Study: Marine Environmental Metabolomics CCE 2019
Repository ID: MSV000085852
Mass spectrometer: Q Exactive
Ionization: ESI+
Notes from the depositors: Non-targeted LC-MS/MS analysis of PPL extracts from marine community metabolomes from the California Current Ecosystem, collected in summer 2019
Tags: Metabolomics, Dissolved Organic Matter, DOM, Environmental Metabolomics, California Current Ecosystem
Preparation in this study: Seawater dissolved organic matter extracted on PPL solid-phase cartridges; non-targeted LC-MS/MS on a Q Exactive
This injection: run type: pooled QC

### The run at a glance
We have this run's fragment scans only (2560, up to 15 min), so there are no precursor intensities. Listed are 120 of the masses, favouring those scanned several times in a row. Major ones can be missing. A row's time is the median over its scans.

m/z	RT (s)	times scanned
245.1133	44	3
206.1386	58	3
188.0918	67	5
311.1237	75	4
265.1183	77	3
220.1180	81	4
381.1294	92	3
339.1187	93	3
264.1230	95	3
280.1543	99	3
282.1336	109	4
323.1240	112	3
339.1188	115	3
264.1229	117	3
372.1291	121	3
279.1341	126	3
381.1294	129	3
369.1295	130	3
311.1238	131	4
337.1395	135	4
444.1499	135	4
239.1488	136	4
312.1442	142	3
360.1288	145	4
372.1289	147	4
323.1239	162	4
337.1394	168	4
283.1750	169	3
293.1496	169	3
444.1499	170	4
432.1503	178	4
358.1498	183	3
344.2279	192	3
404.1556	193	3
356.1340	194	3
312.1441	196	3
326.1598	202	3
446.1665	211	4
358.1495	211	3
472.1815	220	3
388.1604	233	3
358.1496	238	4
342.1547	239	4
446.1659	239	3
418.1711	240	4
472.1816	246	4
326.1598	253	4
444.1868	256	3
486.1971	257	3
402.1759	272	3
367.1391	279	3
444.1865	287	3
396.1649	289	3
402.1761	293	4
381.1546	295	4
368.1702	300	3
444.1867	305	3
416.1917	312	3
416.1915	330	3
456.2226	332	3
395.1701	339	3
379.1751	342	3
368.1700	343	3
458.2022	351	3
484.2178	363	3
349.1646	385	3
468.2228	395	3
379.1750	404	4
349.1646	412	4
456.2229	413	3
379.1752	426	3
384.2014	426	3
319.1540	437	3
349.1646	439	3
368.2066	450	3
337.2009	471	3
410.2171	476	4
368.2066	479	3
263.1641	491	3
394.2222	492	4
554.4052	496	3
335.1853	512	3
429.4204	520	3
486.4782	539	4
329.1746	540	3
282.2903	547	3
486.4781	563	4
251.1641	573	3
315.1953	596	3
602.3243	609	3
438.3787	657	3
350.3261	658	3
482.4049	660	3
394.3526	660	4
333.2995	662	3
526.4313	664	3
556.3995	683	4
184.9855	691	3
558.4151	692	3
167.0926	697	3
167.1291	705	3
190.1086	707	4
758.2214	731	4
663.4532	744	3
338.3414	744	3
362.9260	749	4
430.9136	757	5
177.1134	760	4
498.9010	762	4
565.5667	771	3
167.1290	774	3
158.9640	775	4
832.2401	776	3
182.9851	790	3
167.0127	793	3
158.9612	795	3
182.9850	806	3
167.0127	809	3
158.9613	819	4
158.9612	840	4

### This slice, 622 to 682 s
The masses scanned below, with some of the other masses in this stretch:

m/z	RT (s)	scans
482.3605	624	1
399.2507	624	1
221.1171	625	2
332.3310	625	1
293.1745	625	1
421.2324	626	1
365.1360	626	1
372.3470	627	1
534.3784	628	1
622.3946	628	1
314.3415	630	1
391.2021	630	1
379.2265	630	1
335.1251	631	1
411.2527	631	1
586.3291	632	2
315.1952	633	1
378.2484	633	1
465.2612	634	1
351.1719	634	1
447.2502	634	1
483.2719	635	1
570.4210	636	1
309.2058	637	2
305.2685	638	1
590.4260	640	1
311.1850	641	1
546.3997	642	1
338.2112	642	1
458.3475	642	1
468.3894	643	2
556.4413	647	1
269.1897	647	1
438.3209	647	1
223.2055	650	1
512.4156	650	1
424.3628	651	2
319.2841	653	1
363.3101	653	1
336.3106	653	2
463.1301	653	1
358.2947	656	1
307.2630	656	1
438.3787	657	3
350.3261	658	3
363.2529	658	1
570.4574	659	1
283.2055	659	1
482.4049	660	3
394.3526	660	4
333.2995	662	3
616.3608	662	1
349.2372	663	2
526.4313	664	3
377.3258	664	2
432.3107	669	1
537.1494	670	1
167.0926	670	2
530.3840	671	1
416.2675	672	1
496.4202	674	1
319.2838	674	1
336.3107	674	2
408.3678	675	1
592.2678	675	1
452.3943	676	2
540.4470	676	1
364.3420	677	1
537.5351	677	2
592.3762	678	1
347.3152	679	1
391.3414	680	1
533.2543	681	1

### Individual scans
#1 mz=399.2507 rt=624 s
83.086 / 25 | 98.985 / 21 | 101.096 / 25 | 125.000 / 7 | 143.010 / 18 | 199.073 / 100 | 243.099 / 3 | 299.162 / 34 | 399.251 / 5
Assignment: Tri(butoxyethyl)phosphate, CCCCOCCOP(=O)(OCCOCCCC)OCCOCCCC; C18H39O7P, [M+H]+. No standard was run. Likely class: Organic phosphoric acids and derivatives.
Peak assignments: m/z 83.086 C6H11+ | m/z 98.985 H4O4P+ | m/z 101.096 C6H13O+ | m/z 125.000 C2H6O4P+ | m/z 143.010 C2H8O5P+ | m/z 199.073 C6H16O5P+ | m/z 399.251 precursor
Candidates for C18H39O7P [M+H]+, with the chance of each: Tri(butoxyethyl)phosphate, CCCCOCCOP(=O)(OCCOCCCC)OCCOCCCC (90%) | not listed (10%)

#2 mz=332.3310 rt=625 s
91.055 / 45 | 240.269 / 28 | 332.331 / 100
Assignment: Tentatively Benzyl-dimethyl-tetradecylammonium, CCCCCCCCCCCCCC[N+](C)(C)Cc1ccccc1 or a related isomer (C23H42N, [M]+). Likely class: Benzene and substituted derivatives.
Peak assignments: m/z 91.055 C7H7+ | m/z 240.269 C16H34N+ (C7H8 lost) | m/z 332.331 precursor

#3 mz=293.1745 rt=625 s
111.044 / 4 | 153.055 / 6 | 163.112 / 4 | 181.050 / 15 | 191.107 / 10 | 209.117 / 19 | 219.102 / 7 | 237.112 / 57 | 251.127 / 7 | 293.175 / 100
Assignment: C17H25O4+; most likely C17H24O4 as [M+H]+. No structure assigned.
Peak assignments: m/z 111.044 C6H7O2+ | m/z 153.055 C8H9O3+ | m/z 163.112 C11H15O+ | m/z 181.050 C9H9O4+ | m/z 191.107 C12H15O2+ | m/z 209.117 C12H17O3+ (C5H8O lost) | m/z 219.102 C13H15O3+ (C4H10O lost) | m/z 237.112 C13H17O4+ (C4H8 lost) | m/z 293.175 precursor

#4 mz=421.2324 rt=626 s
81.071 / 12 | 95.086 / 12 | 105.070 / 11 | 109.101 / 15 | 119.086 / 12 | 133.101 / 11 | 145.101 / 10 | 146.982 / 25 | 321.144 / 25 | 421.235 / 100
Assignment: Comes out with scan 1, and together they fit one molecule, C18H39O7P, as [M+H]+ there and [M+Na]+ here. [M+Na]+ of C18H39O7P, probably Tri(butoxyethyl)phosphate, CCCCOCCOP(=O)(OCCOCCCC)OCCOCCCC. Likely class: Organic phosphoric acids and derivatives. A better scan would help confirm this.
Peak assignments: m/z 81.071 C6H9+ | m/z 95.086 C7H11+ | m/z 105.070 C8H9+ | m/z 109.101 C8H13+ | m/z 119.086 C9H11+ | m/z 146.982 C2H5NaO4P+ | m/z 321.144 C12H27NaO6P+ | m/z 421.235 precursor
Candidates for C18H39O7P [M+Na]+, with the chance of each: Tri(butoxyethyl)phosphate, CCCCOCCOP(=O)(OCCOCCCC)OCCOCCCC (72%) | tris[2-(2-methylpropoxy)ethyl] phosphate, CC(C)COCCOP(=O)(OCCOCC(C)C)OCCOCC(C)C (6%) | not listed (22%)

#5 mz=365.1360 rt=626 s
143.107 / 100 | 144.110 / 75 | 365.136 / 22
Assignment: C20H22NaO5+; most likely C20H22O5 as [M+Na]+. No structure assigned. A better scan would help confirm this.
Peak assignments: m/z 143.107 C8H15O2+ | m/z 365.136 precursor

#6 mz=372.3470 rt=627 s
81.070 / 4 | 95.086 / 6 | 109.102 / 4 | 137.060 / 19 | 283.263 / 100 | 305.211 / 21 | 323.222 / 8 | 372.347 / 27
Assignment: Composition C22H46NO3+; not identified further.

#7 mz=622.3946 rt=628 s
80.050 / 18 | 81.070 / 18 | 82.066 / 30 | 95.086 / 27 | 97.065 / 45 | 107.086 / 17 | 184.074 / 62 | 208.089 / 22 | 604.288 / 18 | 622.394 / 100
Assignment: Formula candidates: C34H56NO9+, score 0.70. Assuming C34H56NO9+: assigned ions: 107.086 C8H11+, 97.065 C6H9O+, 95.086 C7H11+, 81.070 C6H9+.

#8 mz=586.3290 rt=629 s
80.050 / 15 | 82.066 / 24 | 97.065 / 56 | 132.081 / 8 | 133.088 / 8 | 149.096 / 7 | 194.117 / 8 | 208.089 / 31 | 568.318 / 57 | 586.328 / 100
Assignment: Low-mass fragments fit 149.096 C10H13O+, 132.081 C9H10N+, 97.065 C6H9O+, 82.066 C5H8N+, 80.050 C5H6N+. Formula candidates: C35H44N3O5+, score 0.12.

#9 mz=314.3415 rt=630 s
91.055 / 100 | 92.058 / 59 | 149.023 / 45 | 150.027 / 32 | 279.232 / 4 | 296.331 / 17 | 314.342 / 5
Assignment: Best ion formula, uncertain: C20H44NO+. Much of the strong signal is not assigned to this ion.

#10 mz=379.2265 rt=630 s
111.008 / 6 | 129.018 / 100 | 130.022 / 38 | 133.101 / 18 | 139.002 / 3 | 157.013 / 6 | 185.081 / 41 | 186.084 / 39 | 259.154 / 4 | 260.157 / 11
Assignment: Composition C25H31O3+; not identified further. A better scan would help confirm this. Much of the strong signal is not assigned to this ion.

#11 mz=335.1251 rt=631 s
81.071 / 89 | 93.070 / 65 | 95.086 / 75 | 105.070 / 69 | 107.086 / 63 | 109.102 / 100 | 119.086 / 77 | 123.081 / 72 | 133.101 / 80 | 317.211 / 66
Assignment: Likely Benzyl butyl phthalate, CCCCOC(=O)c1ccccc1C(=O)OCc1ccccc1 or a close isomer (C19H20O4, [M+Na]+). Likely class: Benzene and substituted derivatives. This ion alone may not settle the call.
Peak assignments: m/z 81.071 C6H9+ | m/z 93.070 C7H9+ | m/z 95.086 C7H11+ | m/z 105.070 C8H9+ | m/z 107.086 C8H11+ | m/z 109.102 C8H13+ | m/z 119.086 C9H11+ | m/z 123.081 C8H11O+

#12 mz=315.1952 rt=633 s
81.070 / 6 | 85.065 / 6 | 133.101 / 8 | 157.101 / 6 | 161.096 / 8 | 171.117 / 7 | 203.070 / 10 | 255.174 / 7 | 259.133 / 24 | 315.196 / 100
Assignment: C20H27O3+; most likely C20H26O3 as [M+H]+. No structure assigned.
Peak assignments: m/z 81.070 C6H9+ | m/z 85.065 C5H9O+ | m/z 157.101 C12H13+ | m/z 161.096 C11H13O+ | m/z 171.117 C13H15+ | m/z 203.070 C12H11O3+ | m/z 255.174 C18H23O+ (C2H4O2 lost) | m/z 259.133 C16H19O3+ (C4H8 lost) | m/z 315.196 precursor

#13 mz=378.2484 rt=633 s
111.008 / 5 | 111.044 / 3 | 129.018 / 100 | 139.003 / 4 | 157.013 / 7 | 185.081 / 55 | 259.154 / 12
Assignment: Tentatively Tributyl citrate, CCCCOC(=O)CC(O)(CC(=O)OCCCC)C(=O)OCCCC (C18H32O7, [M+NH4]+). Likely class: Carboxylic acids and derivatives.
Peak assignments: m/z 111.008 C5H3O3+ | m/z 129.018 C5H5O4+ | m/z 157.013 C6H5O5+ | m/z 185.081 C9H13O4+ | m/z 259.154 C13H23O5+
Candidates for C18H32O7 [M+NH4]+, with the chance of each: Tributyl citrate, CCCCOC(=O)CC(O)(CC(=O)OCCCC)C(=O)OCCCC (59%) | tris(2-methylpropyl) 2-hydroxypropane-1,2,3-tricarboxylate, CC(C)COC(=O)CC(O)(CC(=O)OCC(C)C)C(=O)OCC(C)C (10%) | CCCCOC(=O)CC(O)(CC(=O)OCC(C)C)C(=O)OCC(C)C (4%) | not listed (27%)

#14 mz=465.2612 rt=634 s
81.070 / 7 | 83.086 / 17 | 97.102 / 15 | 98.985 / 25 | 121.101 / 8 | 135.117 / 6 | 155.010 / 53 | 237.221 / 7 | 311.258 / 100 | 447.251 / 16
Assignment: Best ion formula, uncertain: C22H42O8P+.

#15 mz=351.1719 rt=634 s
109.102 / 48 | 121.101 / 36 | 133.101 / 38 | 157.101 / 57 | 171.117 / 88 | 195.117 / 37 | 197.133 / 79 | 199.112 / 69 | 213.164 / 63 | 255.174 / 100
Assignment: Low-mass fragments fit 171.117 C13H15+, 157.101 C12H13+, 121.101 C9H13+, 109.102 C8H13+.

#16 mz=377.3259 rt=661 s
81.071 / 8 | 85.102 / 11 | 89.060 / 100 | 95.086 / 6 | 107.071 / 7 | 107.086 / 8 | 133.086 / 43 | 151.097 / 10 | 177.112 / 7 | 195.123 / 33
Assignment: Tentatively 2-[2-[2-(2-tridecoxyethoxy)ethoxy]ethoxy]ethanol, CCCCCCCCCCCCCOCCOCCOCCOCCO or a related isomer (C21H44O5, [M+H]+). Likely class: Organooxygen compounds.
Peak assignments: m/z 81.071 C6H9+ | m/z 85.102 C6H13+ | m/z 95.086 C7H11+ | m/z 107.071 C4H11O3+ | m/z 107.086 C8H11+ | m/z 151.097 C6H15O4+ | m/z 195.123 C8H19O5+

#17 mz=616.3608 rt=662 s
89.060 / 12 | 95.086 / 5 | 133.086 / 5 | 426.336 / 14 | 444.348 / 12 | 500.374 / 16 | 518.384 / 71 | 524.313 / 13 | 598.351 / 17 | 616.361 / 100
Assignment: Formula candidates: C31H55NO9P+, score 0.89. The first would be C31H54NO9P as [M+H]+. Assuming C31H55NO9P+: assigned product ions: 598.351 C31H53NO8P+, 518.384 C31H52NO5+, 444.348 C28H46NO3+, 426.336 C21H49NO5P+, 95.086 C7H11+.

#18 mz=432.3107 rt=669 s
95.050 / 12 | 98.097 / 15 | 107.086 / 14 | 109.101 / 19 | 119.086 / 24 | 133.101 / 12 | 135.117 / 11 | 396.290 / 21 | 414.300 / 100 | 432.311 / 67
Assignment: Composition C26H42NO4+; not identified further.
Peak assignments: m/z 95.050 C6H7O+ | m/z 98.097 C6H12N+ | m/z 107.086 C8H11+ | m/z 109.101 C8H13+ | m/z 119.086 C9H11+ | m/z 135.117 C10H15+ | m/z 396.290 C26H38NO2+ (2 H2O lost) | m/z 432.311 precursor

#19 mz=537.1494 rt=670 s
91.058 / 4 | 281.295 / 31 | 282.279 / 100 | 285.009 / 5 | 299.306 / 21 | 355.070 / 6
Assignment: Reads as siloxane background ion. A better scan would help confirm this.

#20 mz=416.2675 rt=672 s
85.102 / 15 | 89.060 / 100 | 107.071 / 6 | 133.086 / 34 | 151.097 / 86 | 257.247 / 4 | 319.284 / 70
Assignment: Likely 2-[2-(2-dodecoxyethoxy)ethoxy]ethyl hydrogen sulfate, CCCCCCCCCCCCOCCOCCOCCOS(=O)(=O)O or a close isomer (C18H38O7S, [M+NH4]+). Likely class: Organic sulfuric acids and derivatives.
Peak assignments: m/z 85.102 C6H13+ | m/z 89.060 C4H9O2+ | m/z 107.071 C4H11O3+ | m/z 151.097 C6H15O4+ | m/z 319.284 C18H39O4+ (H3NO3S lost)

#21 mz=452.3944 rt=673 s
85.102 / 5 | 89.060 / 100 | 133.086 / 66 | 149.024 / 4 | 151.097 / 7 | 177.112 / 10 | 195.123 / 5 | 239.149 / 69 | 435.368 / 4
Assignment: Likely CCCCCCCCCCCCCCOCCOCCOCCOCCOCCO or a close isomer (C24H50O6, [M+NH4]+). Likely class: Organooxygen compounds.
Peak assignments: m/z 85.102 C6H13+ | m/z 151.097 C6H15O4+ | m/z 195.123 C8H19O5+ | m/z 239.149 C10H23O6+ | m/z 435.368 C24H51O6+ (NH3 lost)

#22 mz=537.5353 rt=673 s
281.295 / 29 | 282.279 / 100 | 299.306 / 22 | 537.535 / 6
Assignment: Composition C34H69N2O2+; not identified further.

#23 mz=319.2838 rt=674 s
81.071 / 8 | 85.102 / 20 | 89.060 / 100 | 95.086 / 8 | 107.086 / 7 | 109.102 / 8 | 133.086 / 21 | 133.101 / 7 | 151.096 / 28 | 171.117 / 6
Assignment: Likely Triethylene Glycol Monododecyl Ether, CCCCCCCCCCCCOCCOCCOCCO or a close isomer (C18H38O4, [M+H]+). Likely class: Organooxygen compounds.
Peak assignments: m/z 81.071 C6H9+ | m/z 85.102 C6H13+ | m/z 95.086 C7H11+ | m/z 107.086 C8H11+ | m/z 109.102 C8H13+ | m/z 151.096 C6H15O4+

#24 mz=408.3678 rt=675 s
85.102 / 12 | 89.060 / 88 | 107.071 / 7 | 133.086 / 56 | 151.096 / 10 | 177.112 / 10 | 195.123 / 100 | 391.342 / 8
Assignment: Tentatively 2-[2-[2-(2-tetradecoxyethoxy)ethoxy]ethoxy]ethanol, CCCCCCCCCCCCCCOCCOCCOCCOCCO or a related isomer (C22H46O5, [M+NH4]+). Likely class: Organooxygen compounds.
Peak assignments: m/z 85.102 C6H13+ | m/z 107.071 C4H11O3+ | m/z 151.096 C6H15O4+ | m/z 195.123 C8H19O5+ | m/z 391.342 C22H47O5+ (NH3 lost)

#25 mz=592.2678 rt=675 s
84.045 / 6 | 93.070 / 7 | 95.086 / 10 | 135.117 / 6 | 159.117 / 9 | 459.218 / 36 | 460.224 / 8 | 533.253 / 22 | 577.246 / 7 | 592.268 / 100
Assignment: Low-mass fragments fit 159.117 C12H15+, 135.117 C10H15+, 95.086 C7H11+, 93.070 C7H9+, 84.045 C4H6NO+.

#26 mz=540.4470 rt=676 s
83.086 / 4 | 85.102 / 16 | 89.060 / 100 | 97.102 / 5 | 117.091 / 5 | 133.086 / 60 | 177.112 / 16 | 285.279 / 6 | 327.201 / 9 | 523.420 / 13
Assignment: Tentatively CCCCCCCCCCCCCCOCCOCCOCCOCCOCCOCCOCCO or a related isomer (C28H58O8, [M+NH4]+). Likely class: Organooxygen compounds.
Peak assignments: m/z 83.086 C6H11+ | m/z 85.102 C6H13+ | m/z 97.102 C7H13+ | m/z 117.091 C6H13O2+ | m/z 285.279 C18H37O2+ | m/z 523.420 C28H59O8+ (NH3 lost)

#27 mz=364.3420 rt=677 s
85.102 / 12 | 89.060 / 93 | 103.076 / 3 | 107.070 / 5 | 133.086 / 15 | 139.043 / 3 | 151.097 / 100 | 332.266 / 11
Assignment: Tentatively 2-[2-(2-tetradecoxyethoxy)ethoxy]ethanol, CCCCCCCCCCCCCCOCCOCCOCCO or a related isomer (C20H42O4, [M+NH4]+). Likely class: Organooxygen compounds.
Peak assignments: m/z 85.102 C6H13+ | m/z 107.070 C4H11O3+ | m/z 151.097 C6H15O4+

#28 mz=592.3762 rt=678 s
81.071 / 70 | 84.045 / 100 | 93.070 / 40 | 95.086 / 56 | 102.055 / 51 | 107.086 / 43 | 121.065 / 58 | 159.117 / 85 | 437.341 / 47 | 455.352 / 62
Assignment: Formula candidates: C33H55NO6P+, score 0.61. Assuming C33H55NO6P+: fragment formulas: 437.341 C23H50O5P+, 159.117 C12H15+, 121.065 C8H9O+, 107.086 C8H11+, 102.055 C4H8NO2+, 95.086 C7H11+, 93.070 C7H9+, 84.045 C4H6NO+, 81.071 C6H9+.

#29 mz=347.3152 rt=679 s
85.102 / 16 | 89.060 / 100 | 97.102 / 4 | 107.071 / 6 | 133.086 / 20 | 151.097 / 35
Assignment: Elutes with scan 27, and the two masses fit one molecule, C20H42O4, as [M+NH4]+ there and [M+H]+ here. Likely 2-[2-(2-tetradecoxyethoxy)ethoxy]ethanol, CCCCCCCCCCCCCCOCCOCCOCCO or a close isomer (C20H42O4, [M+H]+). Likely class: Organooxygen compounds.
Peak assignments: m/z 85.102 C6H13+ | m/z 107.071 C4H11O3+ | m/z 151.097 C6H15O4+

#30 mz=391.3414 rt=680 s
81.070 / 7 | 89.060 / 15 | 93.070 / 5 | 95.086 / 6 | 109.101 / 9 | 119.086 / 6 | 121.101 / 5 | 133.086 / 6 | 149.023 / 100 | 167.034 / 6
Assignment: Comes out with scan 24, and together they fit one molecule, C22H46O5, as [M+NH4]+ there and [M+H]+ here. So this ion is probably C22H47O5+.

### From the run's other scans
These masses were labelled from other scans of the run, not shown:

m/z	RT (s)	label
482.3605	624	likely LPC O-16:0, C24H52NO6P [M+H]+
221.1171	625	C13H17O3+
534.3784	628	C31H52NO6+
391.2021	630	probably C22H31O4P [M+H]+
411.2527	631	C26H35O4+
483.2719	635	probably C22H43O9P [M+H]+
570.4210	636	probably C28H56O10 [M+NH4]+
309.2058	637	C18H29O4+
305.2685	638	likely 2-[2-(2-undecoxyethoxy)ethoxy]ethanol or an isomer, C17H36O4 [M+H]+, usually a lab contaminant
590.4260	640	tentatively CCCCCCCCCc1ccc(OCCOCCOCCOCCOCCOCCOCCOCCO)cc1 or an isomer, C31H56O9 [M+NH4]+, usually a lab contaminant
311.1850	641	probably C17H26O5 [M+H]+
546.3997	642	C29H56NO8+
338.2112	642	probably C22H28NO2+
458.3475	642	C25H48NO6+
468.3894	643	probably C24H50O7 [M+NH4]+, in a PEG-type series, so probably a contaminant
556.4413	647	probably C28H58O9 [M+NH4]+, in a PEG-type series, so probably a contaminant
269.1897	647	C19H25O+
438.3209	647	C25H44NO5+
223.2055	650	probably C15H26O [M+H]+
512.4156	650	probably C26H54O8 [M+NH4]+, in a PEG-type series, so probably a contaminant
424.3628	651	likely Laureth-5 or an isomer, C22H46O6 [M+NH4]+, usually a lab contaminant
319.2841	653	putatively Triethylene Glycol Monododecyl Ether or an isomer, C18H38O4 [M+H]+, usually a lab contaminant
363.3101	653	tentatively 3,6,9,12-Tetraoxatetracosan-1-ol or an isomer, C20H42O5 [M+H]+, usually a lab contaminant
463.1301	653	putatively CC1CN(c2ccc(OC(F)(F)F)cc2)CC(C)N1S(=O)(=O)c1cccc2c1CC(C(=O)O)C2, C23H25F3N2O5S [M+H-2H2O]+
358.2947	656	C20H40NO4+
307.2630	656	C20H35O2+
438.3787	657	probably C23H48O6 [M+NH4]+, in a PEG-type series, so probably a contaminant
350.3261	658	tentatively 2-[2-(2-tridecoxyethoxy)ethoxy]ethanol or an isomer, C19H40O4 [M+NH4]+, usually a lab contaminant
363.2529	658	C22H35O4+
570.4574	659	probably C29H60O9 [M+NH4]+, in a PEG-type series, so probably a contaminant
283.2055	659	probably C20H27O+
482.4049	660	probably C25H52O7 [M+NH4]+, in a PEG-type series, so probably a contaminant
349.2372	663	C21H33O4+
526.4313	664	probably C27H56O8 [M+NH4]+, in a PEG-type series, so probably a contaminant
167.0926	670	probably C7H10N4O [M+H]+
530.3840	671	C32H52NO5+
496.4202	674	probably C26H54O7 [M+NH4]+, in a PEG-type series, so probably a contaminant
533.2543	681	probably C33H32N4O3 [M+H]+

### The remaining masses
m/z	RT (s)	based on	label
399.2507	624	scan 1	Tri(butoxyethyl)phosphate, C18H39O7P [M+H]+, usually a lab contaminant
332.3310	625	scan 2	tentatively Benzyl-dimethyl-tetradecylammonium or an isomer, C23H42N [M]+, usually a lab contaminant
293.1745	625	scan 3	probably C17H24O4 [M+H]+
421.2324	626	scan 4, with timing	probably [M+Na]+ of the molecule that gives 399.2507 (Tri(butoxyethyl)phosphate), usually a lab contaminant
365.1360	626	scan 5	probably C20H22O5 [M+Na]+
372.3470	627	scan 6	probably C22H46NO3+
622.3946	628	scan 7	not assigned
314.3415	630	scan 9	tentatively C20H44NO+ (the spectrum may be mixed)
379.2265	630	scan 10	probably C25H31O3+ (the spectrum may be mixed)
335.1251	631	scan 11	likely Benzyl butyl phthalate or an isomer, C19H20O4 [M+Na]+, usually a lab contaminant
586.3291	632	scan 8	not assigned
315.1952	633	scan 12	probably C20H26O3 [M+H]+
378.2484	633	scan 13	tentatively Tributyl citrate, C18H32O7 [M+NH4]+, usually a lab contaminant
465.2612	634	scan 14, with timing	probably [M+H-H2O]+ of the molecule that gives 483.2719 (C22H43O9P)
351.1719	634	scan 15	not assigned
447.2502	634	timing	probably [M+H-2H2O]+ of the molecule that gives 483.2719 (C22H43O9P)
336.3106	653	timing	probably [M+NH4]+ of the molecule that gives 319.2841 (putatively Triethylene Glycol Monododecyl Ether or an isomer), usually a lab contaminant
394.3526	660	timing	probably [M+NH4]+ of the molecule that gives 377.3258 (C21H44O5), usually a lab contaminant
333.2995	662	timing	probably [M+H]+ of the molecule that gives 350.3261 (tentatively 2-[2-(2-tridecoxyethoxy)ethoxy]ethanol or an isomer), usually a lab contaminant
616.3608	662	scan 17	not assigned
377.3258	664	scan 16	tentatively 2-[2-[2-(2-tridecoxyethoxy)ethoxy]ethoxy]ethanol or an isomer, C21H44O5 [M+H]+, usually a lab contaminant
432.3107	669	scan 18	C26H42NO4+
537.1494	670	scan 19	probably a siloxane background ion
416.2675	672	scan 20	likely 2-[2-(2-dodecoxyethoxy)ethoxy]ethyl hydrogen sulfate or an isomer, C18H38O7S [M+NH4]+, usually a lab contaminant
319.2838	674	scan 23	likely Triethylene Glycol Monododecyl Ether or an isomer, C18H38O4 [M+H]+, usually a lab contaminant
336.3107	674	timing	probably [M+NH4]+ of the molecule that gives 319.2838 (likely Triethylene Glycol Monododecyl Ether or an isomer), usually a lab contaminant
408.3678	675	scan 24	tentatively 2-[2-[2-(2-tetradecoxyethoxy)ethoxy]ethoxy]ethanol or an isomer, C22H46O5 [M+NH4]+, usually a lab contaminant
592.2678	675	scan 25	not assigned
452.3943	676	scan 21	likely CCCCCCCCCCCCCCOCCOCCOCCOCCOCCO or an isomer, C24H50O6 [M+NH4]+, usually a lab contaminant
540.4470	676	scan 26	tentatively CCCCCCCCCCCCCCOCCOCCOCCOCCOCCOCCOCCO or an isomer, C28H58O8 [M+NH4]+, usually a lab contaminant
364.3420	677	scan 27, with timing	probably [M+NH4]+ of the molecule that gives 347.3152 (likely 2-[2-(2-tetradecoxyethoxy)ethoxy]ethanol or an isomer), usually a lab contaminant
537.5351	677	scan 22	probably C34H69N2O2+
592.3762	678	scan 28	not assigned
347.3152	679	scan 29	likely 2-[2-(2-tetradecoxyethoxy)ethoxy]ethanol or an isomer, C20H42O4 [M+H]+, usually a lab contaminant
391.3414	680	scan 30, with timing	probably [M+H]+ of the molecule that gives 408.3678 (C22H46O5), usually a lab contaminant

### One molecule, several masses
- At 624 s, 2 masses probably come from one molecule, Tri(butoxyethyl)phosphate (C18H39O7P), usually a lab contaminant: 399.2507 [M+H]+ and 421.2324 [M+Na]+.
- At 635 s, 3 masses probably come from one molecule, C22H43O9P: 483.2719 [M+H]+, 465.2612 [M+H-H2O]+ and 447.2502 [M+H-2H2O]+.
- At 653 s, 2 masses probably come from one molecule, putatively Triethylene Glycol Monododecyl Ether or an isomer (C18H38O4), usually a lab contaminant: 319.2841 [M+H]+ and 336.3106 [M+NH4]+.
- At 658 s, 2 masses probably come from one molecule, tentatively 2-[2-(2-tridecoxyethoxy)ethoxy]ethanol or an isomer (C19H40O4), usually a lab contaminant: 350.3261 [M+NH4]+ and 333.2995 [M+H]+.
- At 664 s, 2 masses probably come from one molecule, tentatively 2-[2-[2-(2-tridecoxyethoxy)ethoxy]ethoxy]ethanol or an isomer (C21H44O5), usually a lab contaminant: 377.3258 [M+H]+ and 394.3526 [M+NH4]+.
- At 674 s, 2 masses probably come from one molecule, likely Triethylene Glycol Monododecyl Ether or an isomer (C18H38O4), usually a lab contaminant: 319.2838 [M+H]+ and 336.3107 [M+NH4]+.
- At 675 s, 2 masses probably come from one molecule, tentatively 2-[2-[2-(2-tetradecoxyethoxy)ethoxy]ethoxy]ethanol or an isomer (C22H46O5), usually a lab contaminant: 408.3678 [M+NH4]+ and 391.3414 [M+H]+.
- At 679 s, 2 masses probably come from one molecule, likely 2-[2-(2-tetradecoxyethoxy)ethoxy]ethanol or an isomer (C20H42O4), usually a lab contaminant: 347.3152 [M+H]+ and 364.3420 [M+NH4]+.